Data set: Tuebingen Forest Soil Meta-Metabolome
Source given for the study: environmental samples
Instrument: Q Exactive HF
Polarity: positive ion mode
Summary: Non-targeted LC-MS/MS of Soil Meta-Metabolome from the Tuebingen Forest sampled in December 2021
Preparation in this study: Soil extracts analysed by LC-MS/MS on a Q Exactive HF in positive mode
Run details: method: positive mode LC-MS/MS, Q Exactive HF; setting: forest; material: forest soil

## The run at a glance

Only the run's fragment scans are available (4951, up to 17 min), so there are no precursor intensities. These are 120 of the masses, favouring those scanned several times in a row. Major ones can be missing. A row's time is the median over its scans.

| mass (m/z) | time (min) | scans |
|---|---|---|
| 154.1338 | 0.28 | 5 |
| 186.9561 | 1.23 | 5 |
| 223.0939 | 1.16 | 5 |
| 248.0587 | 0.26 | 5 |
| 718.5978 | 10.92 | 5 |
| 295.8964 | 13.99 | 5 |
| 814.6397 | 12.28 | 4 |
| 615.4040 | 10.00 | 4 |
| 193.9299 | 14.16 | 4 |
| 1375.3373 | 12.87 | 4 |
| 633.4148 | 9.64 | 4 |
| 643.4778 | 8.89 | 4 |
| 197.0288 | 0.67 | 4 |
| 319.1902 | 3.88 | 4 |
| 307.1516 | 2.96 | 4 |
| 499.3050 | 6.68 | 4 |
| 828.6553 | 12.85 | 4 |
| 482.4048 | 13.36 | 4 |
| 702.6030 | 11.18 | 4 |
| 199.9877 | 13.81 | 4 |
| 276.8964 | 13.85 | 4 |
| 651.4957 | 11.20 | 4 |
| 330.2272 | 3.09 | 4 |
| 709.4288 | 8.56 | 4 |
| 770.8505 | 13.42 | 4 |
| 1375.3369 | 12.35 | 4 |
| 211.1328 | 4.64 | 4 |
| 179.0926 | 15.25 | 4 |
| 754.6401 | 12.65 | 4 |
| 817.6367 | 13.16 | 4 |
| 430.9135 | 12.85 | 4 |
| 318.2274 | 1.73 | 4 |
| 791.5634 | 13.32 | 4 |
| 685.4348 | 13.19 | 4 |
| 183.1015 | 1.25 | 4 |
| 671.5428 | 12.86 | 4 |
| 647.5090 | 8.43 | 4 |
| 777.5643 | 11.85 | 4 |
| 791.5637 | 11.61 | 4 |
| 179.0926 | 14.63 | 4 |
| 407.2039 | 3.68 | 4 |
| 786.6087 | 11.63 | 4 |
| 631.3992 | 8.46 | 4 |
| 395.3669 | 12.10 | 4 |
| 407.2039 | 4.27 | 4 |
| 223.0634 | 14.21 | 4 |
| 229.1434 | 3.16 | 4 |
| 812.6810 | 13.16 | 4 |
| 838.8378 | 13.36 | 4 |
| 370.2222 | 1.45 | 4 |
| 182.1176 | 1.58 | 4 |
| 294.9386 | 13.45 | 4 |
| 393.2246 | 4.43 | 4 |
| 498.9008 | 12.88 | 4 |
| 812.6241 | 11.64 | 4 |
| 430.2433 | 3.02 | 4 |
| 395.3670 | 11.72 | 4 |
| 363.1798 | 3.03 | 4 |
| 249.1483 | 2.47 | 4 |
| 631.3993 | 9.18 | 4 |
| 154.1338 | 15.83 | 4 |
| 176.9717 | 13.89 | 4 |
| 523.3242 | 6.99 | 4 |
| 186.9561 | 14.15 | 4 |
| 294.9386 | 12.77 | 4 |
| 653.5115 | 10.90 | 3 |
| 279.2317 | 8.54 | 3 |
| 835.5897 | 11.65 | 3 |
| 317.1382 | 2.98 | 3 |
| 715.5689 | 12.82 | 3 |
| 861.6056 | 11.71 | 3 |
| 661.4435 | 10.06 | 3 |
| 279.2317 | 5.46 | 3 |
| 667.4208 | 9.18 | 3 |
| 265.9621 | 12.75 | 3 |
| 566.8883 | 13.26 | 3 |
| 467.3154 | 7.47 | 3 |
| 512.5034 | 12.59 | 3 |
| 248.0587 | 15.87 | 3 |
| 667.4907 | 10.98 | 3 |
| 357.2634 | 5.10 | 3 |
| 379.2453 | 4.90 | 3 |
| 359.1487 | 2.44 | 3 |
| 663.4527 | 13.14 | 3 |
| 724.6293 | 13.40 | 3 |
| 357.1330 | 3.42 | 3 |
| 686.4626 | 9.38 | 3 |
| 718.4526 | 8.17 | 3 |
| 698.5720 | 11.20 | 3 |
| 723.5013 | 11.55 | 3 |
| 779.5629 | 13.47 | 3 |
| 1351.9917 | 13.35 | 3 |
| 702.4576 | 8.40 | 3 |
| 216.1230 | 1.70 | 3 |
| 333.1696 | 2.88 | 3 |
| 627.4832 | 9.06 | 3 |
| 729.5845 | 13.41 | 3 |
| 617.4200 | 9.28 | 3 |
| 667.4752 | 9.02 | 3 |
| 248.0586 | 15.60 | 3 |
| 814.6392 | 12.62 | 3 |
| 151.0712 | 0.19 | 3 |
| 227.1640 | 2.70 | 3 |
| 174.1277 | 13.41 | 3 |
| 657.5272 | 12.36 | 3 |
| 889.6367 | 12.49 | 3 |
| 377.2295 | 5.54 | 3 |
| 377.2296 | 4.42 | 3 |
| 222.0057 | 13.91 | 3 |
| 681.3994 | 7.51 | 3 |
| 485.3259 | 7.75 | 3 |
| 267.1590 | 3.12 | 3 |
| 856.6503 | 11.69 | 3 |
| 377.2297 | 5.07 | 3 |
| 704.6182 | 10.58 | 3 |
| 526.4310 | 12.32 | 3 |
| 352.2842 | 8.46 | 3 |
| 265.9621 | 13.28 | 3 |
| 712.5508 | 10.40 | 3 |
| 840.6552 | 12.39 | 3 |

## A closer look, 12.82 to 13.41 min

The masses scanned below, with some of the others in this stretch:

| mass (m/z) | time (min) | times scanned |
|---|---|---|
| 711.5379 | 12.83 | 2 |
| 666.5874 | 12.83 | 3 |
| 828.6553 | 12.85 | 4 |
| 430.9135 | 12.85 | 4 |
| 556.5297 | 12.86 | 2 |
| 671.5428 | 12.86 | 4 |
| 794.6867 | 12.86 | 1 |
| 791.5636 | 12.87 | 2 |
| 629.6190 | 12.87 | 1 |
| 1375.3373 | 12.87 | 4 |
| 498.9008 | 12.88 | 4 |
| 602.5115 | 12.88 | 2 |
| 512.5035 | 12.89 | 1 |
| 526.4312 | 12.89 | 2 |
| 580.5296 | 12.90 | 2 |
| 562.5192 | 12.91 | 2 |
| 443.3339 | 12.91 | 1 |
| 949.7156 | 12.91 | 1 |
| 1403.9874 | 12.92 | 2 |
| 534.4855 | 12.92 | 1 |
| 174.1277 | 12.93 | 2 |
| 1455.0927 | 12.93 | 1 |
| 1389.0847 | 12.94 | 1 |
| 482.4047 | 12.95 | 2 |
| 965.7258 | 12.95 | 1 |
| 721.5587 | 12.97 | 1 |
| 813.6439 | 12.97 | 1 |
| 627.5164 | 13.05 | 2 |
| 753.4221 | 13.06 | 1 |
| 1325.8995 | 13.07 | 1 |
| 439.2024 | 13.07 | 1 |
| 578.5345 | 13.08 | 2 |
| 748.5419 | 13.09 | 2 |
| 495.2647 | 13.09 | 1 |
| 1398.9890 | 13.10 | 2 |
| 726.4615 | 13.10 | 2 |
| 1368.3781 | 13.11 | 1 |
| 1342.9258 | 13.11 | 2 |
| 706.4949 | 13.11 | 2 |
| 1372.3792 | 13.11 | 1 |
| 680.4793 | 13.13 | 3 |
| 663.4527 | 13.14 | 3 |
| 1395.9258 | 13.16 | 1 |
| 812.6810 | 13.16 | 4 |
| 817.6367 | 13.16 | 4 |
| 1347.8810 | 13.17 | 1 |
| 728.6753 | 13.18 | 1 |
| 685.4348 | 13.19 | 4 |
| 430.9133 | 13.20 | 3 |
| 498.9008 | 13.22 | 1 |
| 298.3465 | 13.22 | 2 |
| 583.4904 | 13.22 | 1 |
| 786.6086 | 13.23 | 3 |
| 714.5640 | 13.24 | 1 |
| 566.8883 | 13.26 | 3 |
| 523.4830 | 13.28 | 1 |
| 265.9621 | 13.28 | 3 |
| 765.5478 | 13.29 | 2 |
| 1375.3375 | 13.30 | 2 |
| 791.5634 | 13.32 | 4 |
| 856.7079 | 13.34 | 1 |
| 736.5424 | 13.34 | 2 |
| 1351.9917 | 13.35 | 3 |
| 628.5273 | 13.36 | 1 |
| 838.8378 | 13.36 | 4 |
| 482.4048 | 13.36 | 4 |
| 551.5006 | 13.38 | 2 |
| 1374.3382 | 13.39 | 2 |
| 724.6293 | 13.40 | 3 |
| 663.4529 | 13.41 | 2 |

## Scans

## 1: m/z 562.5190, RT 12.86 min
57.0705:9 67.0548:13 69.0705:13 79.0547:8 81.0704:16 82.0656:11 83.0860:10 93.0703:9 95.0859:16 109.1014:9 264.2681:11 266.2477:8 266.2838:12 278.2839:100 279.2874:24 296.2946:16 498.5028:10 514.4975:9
Likely the lipid Cer 36:3;O2 (C36H67NO3, [M+H]+). Estimated probability 0.71.
Annotated peaks:
  57.0705: C4H9+
  67.0548: C5H7+
  69.0705: C5H9+
  79.0547: C6H7+
  81.0704: C6H9+
  82.0656: C5H8N+
  83.0860: C6H11+
  93.0703: C7H9+
  95.0859: C7H11+
  109.1014: C8H13+
  264.2681: C18H34N+
  266.2477: C17H32NO+
  266.2838: C18H36N+
  278.2839: C19H36N+
  296.2946: C19H38NO+
  498.5028: C35H64N+ loss of CH2O2 + H2O
  514.4975: C35H64NO+ loss of CH4O2

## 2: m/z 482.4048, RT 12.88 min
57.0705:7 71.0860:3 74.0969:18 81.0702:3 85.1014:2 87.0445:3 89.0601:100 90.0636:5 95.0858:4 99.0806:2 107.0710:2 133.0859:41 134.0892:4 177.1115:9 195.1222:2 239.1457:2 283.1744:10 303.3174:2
Ion C25H56NO7+, likely [M+NH4]+ of C25H52O7; structure open. Estimated probability 0.93.
Annotated peaks:
  57.0705: C4H9+
Candidates for C25H52O7 [M+NH4]+, with the chance of each:
  CCCCCCCCCCCCCOCCOCCOCCOCCOCCOCCO: 0.21
  CCCCCCCCCCCC(C)OCCOCCOCCOCCOCCOCCO (in silico): 0.12
  CC(C)CCCCCCCCCCOCCOCCOCCOCCOCCOCCO: 0.03
  none of these: 0.64

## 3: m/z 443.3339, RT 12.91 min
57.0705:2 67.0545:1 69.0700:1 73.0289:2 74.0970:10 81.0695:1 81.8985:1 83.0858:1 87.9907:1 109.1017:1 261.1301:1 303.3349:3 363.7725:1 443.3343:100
Ion formula C23H48NaO6+; adduct and structure open. Another ion of the same compound would help confirm this.

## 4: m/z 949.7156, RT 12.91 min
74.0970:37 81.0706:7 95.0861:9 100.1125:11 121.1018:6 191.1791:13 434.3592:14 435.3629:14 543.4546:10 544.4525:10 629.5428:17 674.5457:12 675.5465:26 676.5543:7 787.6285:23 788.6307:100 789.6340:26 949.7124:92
Low-mass fragments fit 100.1125 C6H14N+, 95.0861 C7H11+, 74.0970 C4H12N+.

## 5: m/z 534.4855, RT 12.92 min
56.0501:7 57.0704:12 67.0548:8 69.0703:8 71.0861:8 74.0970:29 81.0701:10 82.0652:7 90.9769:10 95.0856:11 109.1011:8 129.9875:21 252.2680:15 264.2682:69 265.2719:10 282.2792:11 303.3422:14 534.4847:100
Likely the lipid Cer 32:0;O2 (C32H65NO3, [M+Na]+). Another ion of the same compound would help confirm this. Estimated probability 0.88.
Annotated peaks:
  56.0501: C3H6N+
  57.0704: C4H9+
  67.0548: C5H7+
  69.0703: C5H9+
  71.0861: C5H11+
  74.0970: C4H12N+
  81.0701: C6H9+
  82.0652: C5H8N+
  95.0856: C7H11+
  109.1011: C8H13+
  252.2680: C17H34N+
  264.2682: C18H34N+
  282.2792: C18H36NO+
  534.4847: C32H65NNaO3+ (precursor)

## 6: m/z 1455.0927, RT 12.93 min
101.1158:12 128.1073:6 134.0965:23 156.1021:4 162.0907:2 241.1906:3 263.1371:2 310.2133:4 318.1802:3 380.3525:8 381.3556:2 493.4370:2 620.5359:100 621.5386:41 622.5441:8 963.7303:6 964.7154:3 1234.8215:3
Low-mass fragments fit 134.0965 C9H12N+, 128.1073 C7H14NO+.

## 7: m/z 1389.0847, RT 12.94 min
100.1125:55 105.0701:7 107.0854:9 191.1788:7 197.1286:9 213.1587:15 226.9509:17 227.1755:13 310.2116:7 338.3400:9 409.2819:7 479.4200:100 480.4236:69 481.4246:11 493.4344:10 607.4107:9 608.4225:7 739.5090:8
Low-mass fragments fit 107.0854 C8H11+, 105.0701 C8H9+, 100.1125 C6H14N+.

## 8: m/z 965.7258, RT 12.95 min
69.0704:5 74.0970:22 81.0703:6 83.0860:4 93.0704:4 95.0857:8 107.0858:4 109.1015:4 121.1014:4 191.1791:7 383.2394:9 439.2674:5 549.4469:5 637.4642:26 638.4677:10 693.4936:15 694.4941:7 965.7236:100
Low-mass fragments fit 109.1015 C8H13+, 107.0858 C8H11+, 95.0857 C7H11+, 93.0704 C7H9+, 83.0860 C6H11+, 81.0703 C6H9+, 74.0970 C4H12N+, 69.0704 C5H9+.

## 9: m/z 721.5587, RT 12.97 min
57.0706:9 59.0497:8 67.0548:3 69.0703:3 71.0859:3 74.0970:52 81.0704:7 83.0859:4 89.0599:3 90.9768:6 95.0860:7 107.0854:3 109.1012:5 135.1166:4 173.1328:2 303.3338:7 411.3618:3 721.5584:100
Low-mass fragments fit 109.1012 C8H13+, 107.0854 C8H11+, 95.0860 C7H11+, 89.0599 C4H9O2+, 83.0859 C6H11+, 81.0704 C6H9+, 71.0859 C5H11+, 69.0703 C5H9+, 59.0497 C3H7O+.

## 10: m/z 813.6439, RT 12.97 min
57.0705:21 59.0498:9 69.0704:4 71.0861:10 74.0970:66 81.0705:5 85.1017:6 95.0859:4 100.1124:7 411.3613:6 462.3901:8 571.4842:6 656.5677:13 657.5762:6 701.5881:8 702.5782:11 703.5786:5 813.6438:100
Low-mass fragments fit 100.1124 C6H14N+, 95.0859 C7H11+, 85.1017 C6H13+, 74.0970 C4H12N+, 71.0861 C5H11+, 69.0704 C5H9+.

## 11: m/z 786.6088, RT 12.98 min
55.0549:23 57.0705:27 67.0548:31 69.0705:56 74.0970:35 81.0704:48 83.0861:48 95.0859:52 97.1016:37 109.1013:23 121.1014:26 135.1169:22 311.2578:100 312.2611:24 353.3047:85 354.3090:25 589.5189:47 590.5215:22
The ion is best explained as C44H84NO10+.
Annotated peaks:
  55.0549: C4H7+
  57.0705: C4H9+
  67.0548: C5H7+
  69.0705: C5H9+
  74.0970: C4H12N+
  81.0704: C6H9+
  83.0861: C6H11+
  95.0859: C7H11+
  97.1016: C7H13+
  109.1013: C8H13+
  311.2578: C19H35O3+
  353.3047: C22H41O3+
  589.5189: C38H69O4+

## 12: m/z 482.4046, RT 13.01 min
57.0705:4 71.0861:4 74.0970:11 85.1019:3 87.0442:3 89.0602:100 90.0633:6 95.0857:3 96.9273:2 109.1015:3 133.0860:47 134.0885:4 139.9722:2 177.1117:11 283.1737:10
Ion C25H56NO7+, likely [M+NH4]+ of C25H52O7; structure open. Estimated probability 0.93.
Annotated peaks:
  57.0705: C4H9+
Candidates for C25H52O7 [M+NH4]+, with the chance of each:
  CCCCCCCCCCCCCOCCOCCOCCOCCOCCOCCO: 0.21
  CCCCCCCCCCCC(C)OCCOCCOCCOCCOCCOCCO (in silico): 0.12
  CC(C)CCCCCCCCCCOCCOCCOCCOCCOCCOCCO: 0.03
  none of these: 0.64

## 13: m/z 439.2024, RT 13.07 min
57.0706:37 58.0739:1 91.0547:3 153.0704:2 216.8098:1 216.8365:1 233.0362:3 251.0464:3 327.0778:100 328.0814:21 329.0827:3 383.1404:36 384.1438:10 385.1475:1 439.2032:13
Ion formula C26H32O4P+; adduct and structure open. May be an in-source fragment. Estimated probability 0.98.
Annotated peaks:
  57.0706: C4H9+
  327.0778: C18H16O4P+
  383.1404: C22H24O4P+ loss of C4H8
  439.2032: C26H32O4P+ (precursor)

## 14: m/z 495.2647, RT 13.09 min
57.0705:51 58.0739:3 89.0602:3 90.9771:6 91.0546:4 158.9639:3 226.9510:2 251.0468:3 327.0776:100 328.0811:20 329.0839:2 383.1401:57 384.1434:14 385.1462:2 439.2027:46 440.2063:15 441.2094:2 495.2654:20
Ion formula C30H40O4P+; adduct and structure open. May be an in-source fragment. Estimated probability 1.00.
Annotated peaks:
  57.0705: C4H9+
  91.0546: C7H7+
  327.0776: C18H16O4P+
  383.1401: C22H24O4P+
  439.2027: C26H32O4P+ loss of C4H8
  495.2654: C30H40O4P+ (precursor)

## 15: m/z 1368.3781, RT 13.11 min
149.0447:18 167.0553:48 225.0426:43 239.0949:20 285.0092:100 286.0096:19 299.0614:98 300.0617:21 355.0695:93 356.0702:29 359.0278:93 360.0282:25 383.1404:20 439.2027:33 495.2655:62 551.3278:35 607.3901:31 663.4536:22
Reads as siloxane background ion. Estimated probability 0.95.

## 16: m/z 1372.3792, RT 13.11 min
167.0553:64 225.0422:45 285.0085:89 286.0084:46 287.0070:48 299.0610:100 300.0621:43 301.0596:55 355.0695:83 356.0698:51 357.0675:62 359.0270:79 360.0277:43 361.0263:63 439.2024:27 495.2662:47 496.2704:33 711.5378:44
No confident match or formula.

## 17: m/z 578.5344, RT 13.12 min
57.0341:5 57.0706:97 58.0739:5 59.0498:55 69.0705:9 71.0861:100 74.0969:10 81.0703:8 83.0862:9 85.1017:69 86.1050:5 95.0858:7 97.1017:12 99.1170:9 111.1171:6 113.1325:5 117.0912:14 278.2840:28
Low-mass fragments fit 117.0912 C6H13O2+, 113.1325 C8H17+, 111.1171 C8H15+, 99.1170 C7H15+, 97.1017 C7H13+, 95.0858 C7H11+, 85.1017 C6H13+, 81.0703 C6H9+, 74.0969 C4H12N+.

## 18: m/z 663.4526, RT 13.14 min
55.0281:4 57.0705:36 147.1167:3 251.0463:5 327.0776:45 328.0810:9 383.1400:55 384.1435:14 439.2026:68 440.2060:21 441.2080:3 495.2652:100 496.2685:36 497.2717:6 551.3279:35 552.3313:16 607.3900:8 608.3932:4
Likely Tris(2,4-di-tert-butylphenyl)phosphate, CC(C)(C)c1ccc(OP(=O)(Oc2ccc(C(C)(C)C)cc2C(C)(C)C)Oc2ccc(C(C)(C)C)cc2C(C)(C)C)c(C(C)(C)C)c1 or a close isomer (C42H63O4P, [M+H]+). Estimated probability 0.77. Likely class: Organic phosphoric acids and derivatives.
Annotated peaks:
  57.0705: C4H9+
  251.0463: C12H12O4P+
  327.0776: C18H16O4P+
  383.1400: C22H24O4P+
  439.2026: C26H32O4P+
  495.2652: C30H40O4P+
  551.3279: C34H48O4P+
  607.3900: C38H56O4P+ loss of C4H8
Candidates for C42H63O4P [M+H]+, with the chance of each:
  Tris(2,4-di-tert-butylphenyl)phosphate, CC(C)(C)c1ccc(OP(=O)(Oc2ccc(C(C)(C)C)cc2C(C)(C)C)Oc2ccc(C(C)(C)C)cc2C(C)(C)C)c(C(C)(C)C)c1: 0.45
  none of these: 0.55

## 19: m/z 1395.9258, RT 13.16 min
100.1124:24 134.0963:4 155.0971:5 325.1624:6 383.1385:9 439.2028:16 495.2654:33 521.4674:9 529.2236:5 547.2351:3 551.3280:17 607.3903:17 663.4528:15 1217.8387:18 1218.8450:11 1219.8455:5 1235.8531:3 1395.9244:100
Low-mass fragments fit 134.0963 C9H12N+, 100.1124 C6H14N+.

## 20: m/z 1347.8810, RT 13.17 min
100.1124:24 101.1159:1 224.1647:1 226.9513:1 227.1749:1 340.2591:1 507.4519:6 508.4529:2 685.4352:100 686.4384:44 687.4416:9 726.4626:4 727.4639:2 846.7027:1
Appears at about the same time as scan 18, and together they fit one molecule, C42H63O4P, as [M+H]+ there and [2M+Na]+ here. The ion is then C84H126NaO8P2+.

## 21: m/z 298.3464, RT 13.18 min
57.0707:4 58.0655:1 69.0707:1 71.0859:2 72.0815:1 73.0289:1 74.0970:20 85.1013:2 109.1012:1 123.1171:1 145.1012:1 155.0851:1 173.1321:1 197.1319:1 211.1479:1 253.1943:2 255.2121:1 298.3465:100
Ion formula C20H44N+; adduct and structure open. Estimated probability 1.00.
Annotated peaks:
  57.0707: C4H9+
  58.0655: C3H8N+
  71.0859: C5H11+
  72.0815: C4H10N+
  74.0970: C4H12N+
  85.1013: C6H13+
  298.3465: C20H44N+ (precursor)

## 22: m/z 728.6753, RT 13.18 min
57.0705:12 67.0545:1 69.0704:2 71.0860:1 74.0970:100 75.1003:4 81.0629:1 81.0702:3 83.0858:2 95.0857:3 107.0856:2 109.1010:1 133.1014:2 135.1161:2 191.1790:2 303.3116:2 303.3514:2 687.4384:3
Low-mass fragments fit 74.0970 C4H12N+. Candidate ion formulas, none certain: C44H90NO6+ 0.72.

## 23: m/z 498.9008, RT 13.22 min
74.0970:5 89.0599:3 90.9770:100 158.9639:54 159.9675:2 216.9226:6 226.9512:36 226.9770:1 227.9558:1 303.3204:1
Reads as salt cluster ion. Estimated probability 0.96.

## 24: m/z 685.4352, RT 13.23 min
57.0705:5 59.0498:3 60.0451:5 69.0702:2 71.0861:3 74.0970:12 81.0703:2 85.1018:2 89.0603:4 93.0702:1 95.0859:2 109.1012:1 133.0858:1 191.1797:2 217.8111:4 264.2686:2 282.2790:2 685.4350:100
Comes out with scan 18, and together they fit one molecule, C42H63O4P, as [M+H]+ there and [M+Na]+ here. That would make the ion C42H63NaO4P+.

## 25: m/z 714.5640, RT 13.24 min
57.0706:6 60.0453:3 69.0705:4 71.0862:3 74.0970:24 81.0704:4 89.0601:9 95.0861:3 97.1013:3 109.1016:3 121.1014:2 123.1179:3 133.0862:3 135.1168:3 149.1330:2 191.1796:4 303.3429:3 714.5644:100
Low-mass fragments fit 149.1330 C11H17+, 109.1016 C8H13+, 97.1013 C7H13+, 95.0861 C7H11+, 89.0601 C4H9O2+, 81.0704 C6H9+, 74.0970 C4H12N+. Commonly read as 89.0601 (polyethylene glycol unit), though other structures fit.

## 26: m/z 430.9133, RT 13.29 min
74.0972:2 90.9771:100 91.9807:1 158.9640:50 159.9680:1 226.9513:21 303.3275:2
Reads as salt cluster ion. Estimated probability 0.84.

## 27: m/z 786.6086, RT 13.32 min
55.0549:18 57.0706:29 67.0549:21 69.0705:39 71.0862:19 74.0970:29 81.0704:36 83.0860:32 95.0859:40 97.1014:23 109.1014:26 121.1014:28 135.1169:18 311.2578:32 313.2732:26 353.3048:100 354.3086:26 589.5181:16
The ion is best explained as C44H84NO10+.
Annotated peaks:
  55.0549: C4H7+
  57.0706: C4H9+
  67.0549: C5H7+
  69.0705: C5H9+
  71.0862: C5H11+
  74.0970: C4H12N+
  81.0704: C6H9+
  83.0860: C6H11+
  95.0859: C7H11+
  97.1014: C7H13+
  109.1014: C8H13+
  311.2578: C19H35O3+
  313.2732: C19H37O3+
  353.3048: C22H41O3+
  589.5181: C38H69O4+

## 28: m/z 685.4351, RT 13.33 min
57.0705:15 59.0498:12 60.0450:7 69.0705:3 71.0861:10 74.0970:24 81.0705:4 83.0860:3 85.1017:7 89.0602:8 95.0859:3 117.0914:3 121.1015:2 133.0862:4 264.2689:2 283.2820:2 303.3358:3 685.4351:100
Comes out with scan 18, and the two masses fit one molecule, C42H63O4P, as [M+H]+ there and [M+Na]+ here. So this ion is probably C42H63NaO4P+.
Annotated peaks:
  57.0705: C4H9+
  59.0498: C3H7O+
  69.0705: C5H9+
  71.0861: C5H11+
  81.0705: C6H9+
  83.0860: C6H11+
  85.1017: C6H13+
  95.0859: C7H11+
  685.4351: C42H63NaO4P+ (precursor)

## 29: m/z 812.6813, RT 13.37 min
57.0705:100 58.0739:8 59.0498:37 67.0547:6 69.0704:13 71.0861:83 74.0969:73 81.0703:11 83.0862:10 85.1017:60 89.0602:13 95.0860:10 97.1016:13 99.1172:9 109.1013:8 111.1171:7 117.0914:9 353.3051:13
Low-mass fragments fit 117.0914 C6H13O2+, 111.1171 C8H15+, 109.1013 C8H13+, 99.1172 C7H15+, 97.1016 C7H13+, 95.0860 C7H11+, 89.0602 C4H9O2+, 85.1017 C6H13+, 81.0703 C6H9+, 74.0969 C4H12N+, 71.0861 C5H11+, 69.0704 C5H9+, 67.0547 C5H7+.

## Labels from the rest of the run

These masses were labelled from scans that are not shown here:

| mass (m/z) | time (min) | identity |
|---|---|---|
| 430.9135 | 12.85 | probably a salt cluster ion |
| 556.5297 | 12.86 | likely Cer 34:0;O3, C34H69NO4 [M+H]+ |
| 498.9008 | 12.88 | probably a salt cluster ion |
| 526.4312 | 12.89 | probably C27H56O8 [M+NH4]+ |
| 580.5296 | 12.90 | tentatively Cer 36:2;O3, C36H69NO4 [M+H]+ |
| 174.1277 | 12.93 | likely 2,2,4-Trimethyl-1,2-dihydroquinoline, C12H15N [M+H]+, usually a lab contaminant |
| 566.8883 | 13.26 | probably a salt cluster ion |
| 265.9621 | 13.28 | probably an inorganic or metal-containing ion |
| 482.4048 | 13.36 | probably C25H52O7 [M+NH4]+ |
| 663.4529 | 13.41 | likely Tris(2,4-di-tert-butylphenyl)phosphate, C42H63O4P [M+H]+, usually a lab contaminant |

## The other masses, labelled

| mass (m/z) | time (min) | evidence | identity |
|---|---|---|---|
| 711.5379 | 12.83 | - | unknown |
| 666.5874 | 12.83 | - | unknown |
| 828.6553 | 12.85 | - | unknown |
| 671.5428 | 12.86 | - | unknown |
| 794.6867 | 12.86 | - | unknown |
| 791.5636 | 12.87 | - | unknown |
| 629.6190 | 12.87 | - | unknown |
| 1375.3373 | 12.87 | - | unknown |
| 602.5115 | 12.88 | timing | probably [M+Na]+ of the molecule that gives 580.5296 (tentatively Cer 36:2;O3) |
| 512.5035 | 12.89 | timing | probably [M+H]+ of the molecule that gives 534.4855 (likely Cer 32:0;O2) |
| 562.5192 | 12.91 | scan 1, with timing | likely Cer 36:3;O2, C36H67NO3 [M+H]+, though it may just be [M+H-H2O]+ of the molecule that gives 580.5296 (tentatively Cer 36:2;O3) |
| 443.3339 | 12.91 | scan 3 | probably C23H48NaO6+ |
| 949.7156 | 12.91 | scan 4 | unknown |
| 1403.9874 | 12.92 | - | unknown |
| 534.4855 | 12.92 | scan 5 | likely Cer 32:0;O2, C32H65NO3 [M+Na]+ |
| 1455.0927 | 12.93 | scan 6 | unknown |
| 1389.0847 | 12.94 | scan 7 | unknown |
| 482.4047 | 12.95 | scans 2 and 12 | probably C25H52O7 [M+NH4]+ |
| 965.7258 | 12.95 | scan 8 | unknown |
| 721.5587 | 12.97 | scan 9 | unknown |
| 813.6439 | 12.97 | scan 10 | unknown |
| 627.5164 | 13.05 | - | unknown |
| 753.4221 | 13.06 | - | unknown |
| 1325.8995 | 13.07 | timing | probably [2M+H]+ of the molecule that gives 663.4527 (likely Tris(2,4-di-tert-butylphenyl)phosphate or an isomer), usually a lab contaminant |
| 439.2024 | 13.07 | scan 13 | C26H32O4P+ |
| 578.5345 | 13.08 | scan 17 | unknown |
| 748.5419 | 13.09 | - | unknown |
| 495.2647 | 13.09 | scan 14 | C30H40O4P+ |
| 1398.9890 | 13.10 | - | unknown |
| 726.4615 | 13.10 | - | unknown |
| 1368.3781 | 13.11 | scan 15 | probably a siloxane background ion |
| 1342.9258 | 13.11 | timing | probably [2M+NH4]+ of the molecule that gives 663.4527 (likely Tris(2,4-di-tert-butylphenyl)phosphate or an isomer), usually a lab contaminant |
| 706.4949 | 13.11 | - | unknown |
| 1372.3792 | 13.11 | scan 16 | unknown |
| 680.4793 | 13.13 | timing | probably [M+NH4]+ of the molecule that gives 663.4527 (likely Tris(2,4-di-tert-butylphenyl)phosphate or an isomer), usually a lab contaminant |
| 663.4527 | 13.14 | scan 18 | likely Tris(2,4-di-tert-butylphenyl)phosphate or an isomer, C42H63O4P [M+H]+, usually a lab contaminant |
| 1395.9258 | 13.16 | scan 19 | unknown |
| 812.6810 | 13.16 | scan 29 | unknown |
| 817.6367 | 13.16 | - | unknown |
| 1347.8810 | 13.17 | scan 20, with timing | probably [2M+Na]+ of the molecule that gives 663.4527 (likely Tris(2,4-di-tert-butylphenyl)phosphate or an isomer), usually a lab contaminant |
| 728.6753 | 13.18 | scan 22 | unknown |
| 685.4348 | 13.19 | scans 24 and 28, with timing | probably [M+Na]+ of the molecule that gives 663.4527 (likely Tris(2,4-di-tert-butylphenyl)phosphate or an isomer), usually a lab contaminant |
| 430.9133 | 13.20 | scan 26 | probably a salt cluster ion |
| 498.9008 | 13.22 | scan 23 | probably a salt cluster ion |
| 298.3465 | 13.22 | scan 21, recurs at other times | C20H44N+ (perhaps background, or a peak's tail) |
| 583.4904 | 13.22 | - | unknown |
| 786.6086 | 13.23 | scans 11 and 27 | C44H84NO10+ |
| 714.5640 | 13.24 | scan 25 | unknown |
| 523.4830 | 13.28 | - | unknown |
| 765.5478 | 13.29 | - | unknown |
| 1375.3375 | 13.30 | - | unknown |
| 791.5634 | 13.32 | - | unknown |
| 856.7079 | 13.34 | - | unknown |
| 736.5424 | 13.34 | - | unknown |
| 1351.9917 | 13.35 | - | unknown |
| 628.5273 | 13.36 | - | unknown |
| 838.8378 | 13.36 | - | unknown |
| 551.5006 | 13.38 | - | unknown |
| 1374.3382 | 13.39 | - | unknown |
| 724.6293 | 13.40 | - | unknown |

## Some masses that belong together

- At 12.90 min, 2 masses probably come from one molecule, tentatively Cer 36:2;O3 (C36H69NO4): 580.5296 [M+H]+ and 602.5115 [M+Na]+.
- At 12.92 min, 2 masses probably come from one molecule, likely Cer 32:0;O2 (C32H65NO3): 534.4855 [M+Na]+ and 512.5035 [M+H]+.
- At 13.14 min, 6 masses probably come from one molecule, likely Tris(2,4-di-tert-butylphenyl)phosphate or an isomer (C42H63O4P), usually a lab contaminant: 663.4527 [M+H]+, 685.4348 [M+Na]+, 680.4793 [M+NH4]+, 1325.8995 [2M+H]+, 1347.8810 [2M+Na]+ and 1342.9258 [2M+NH4]+.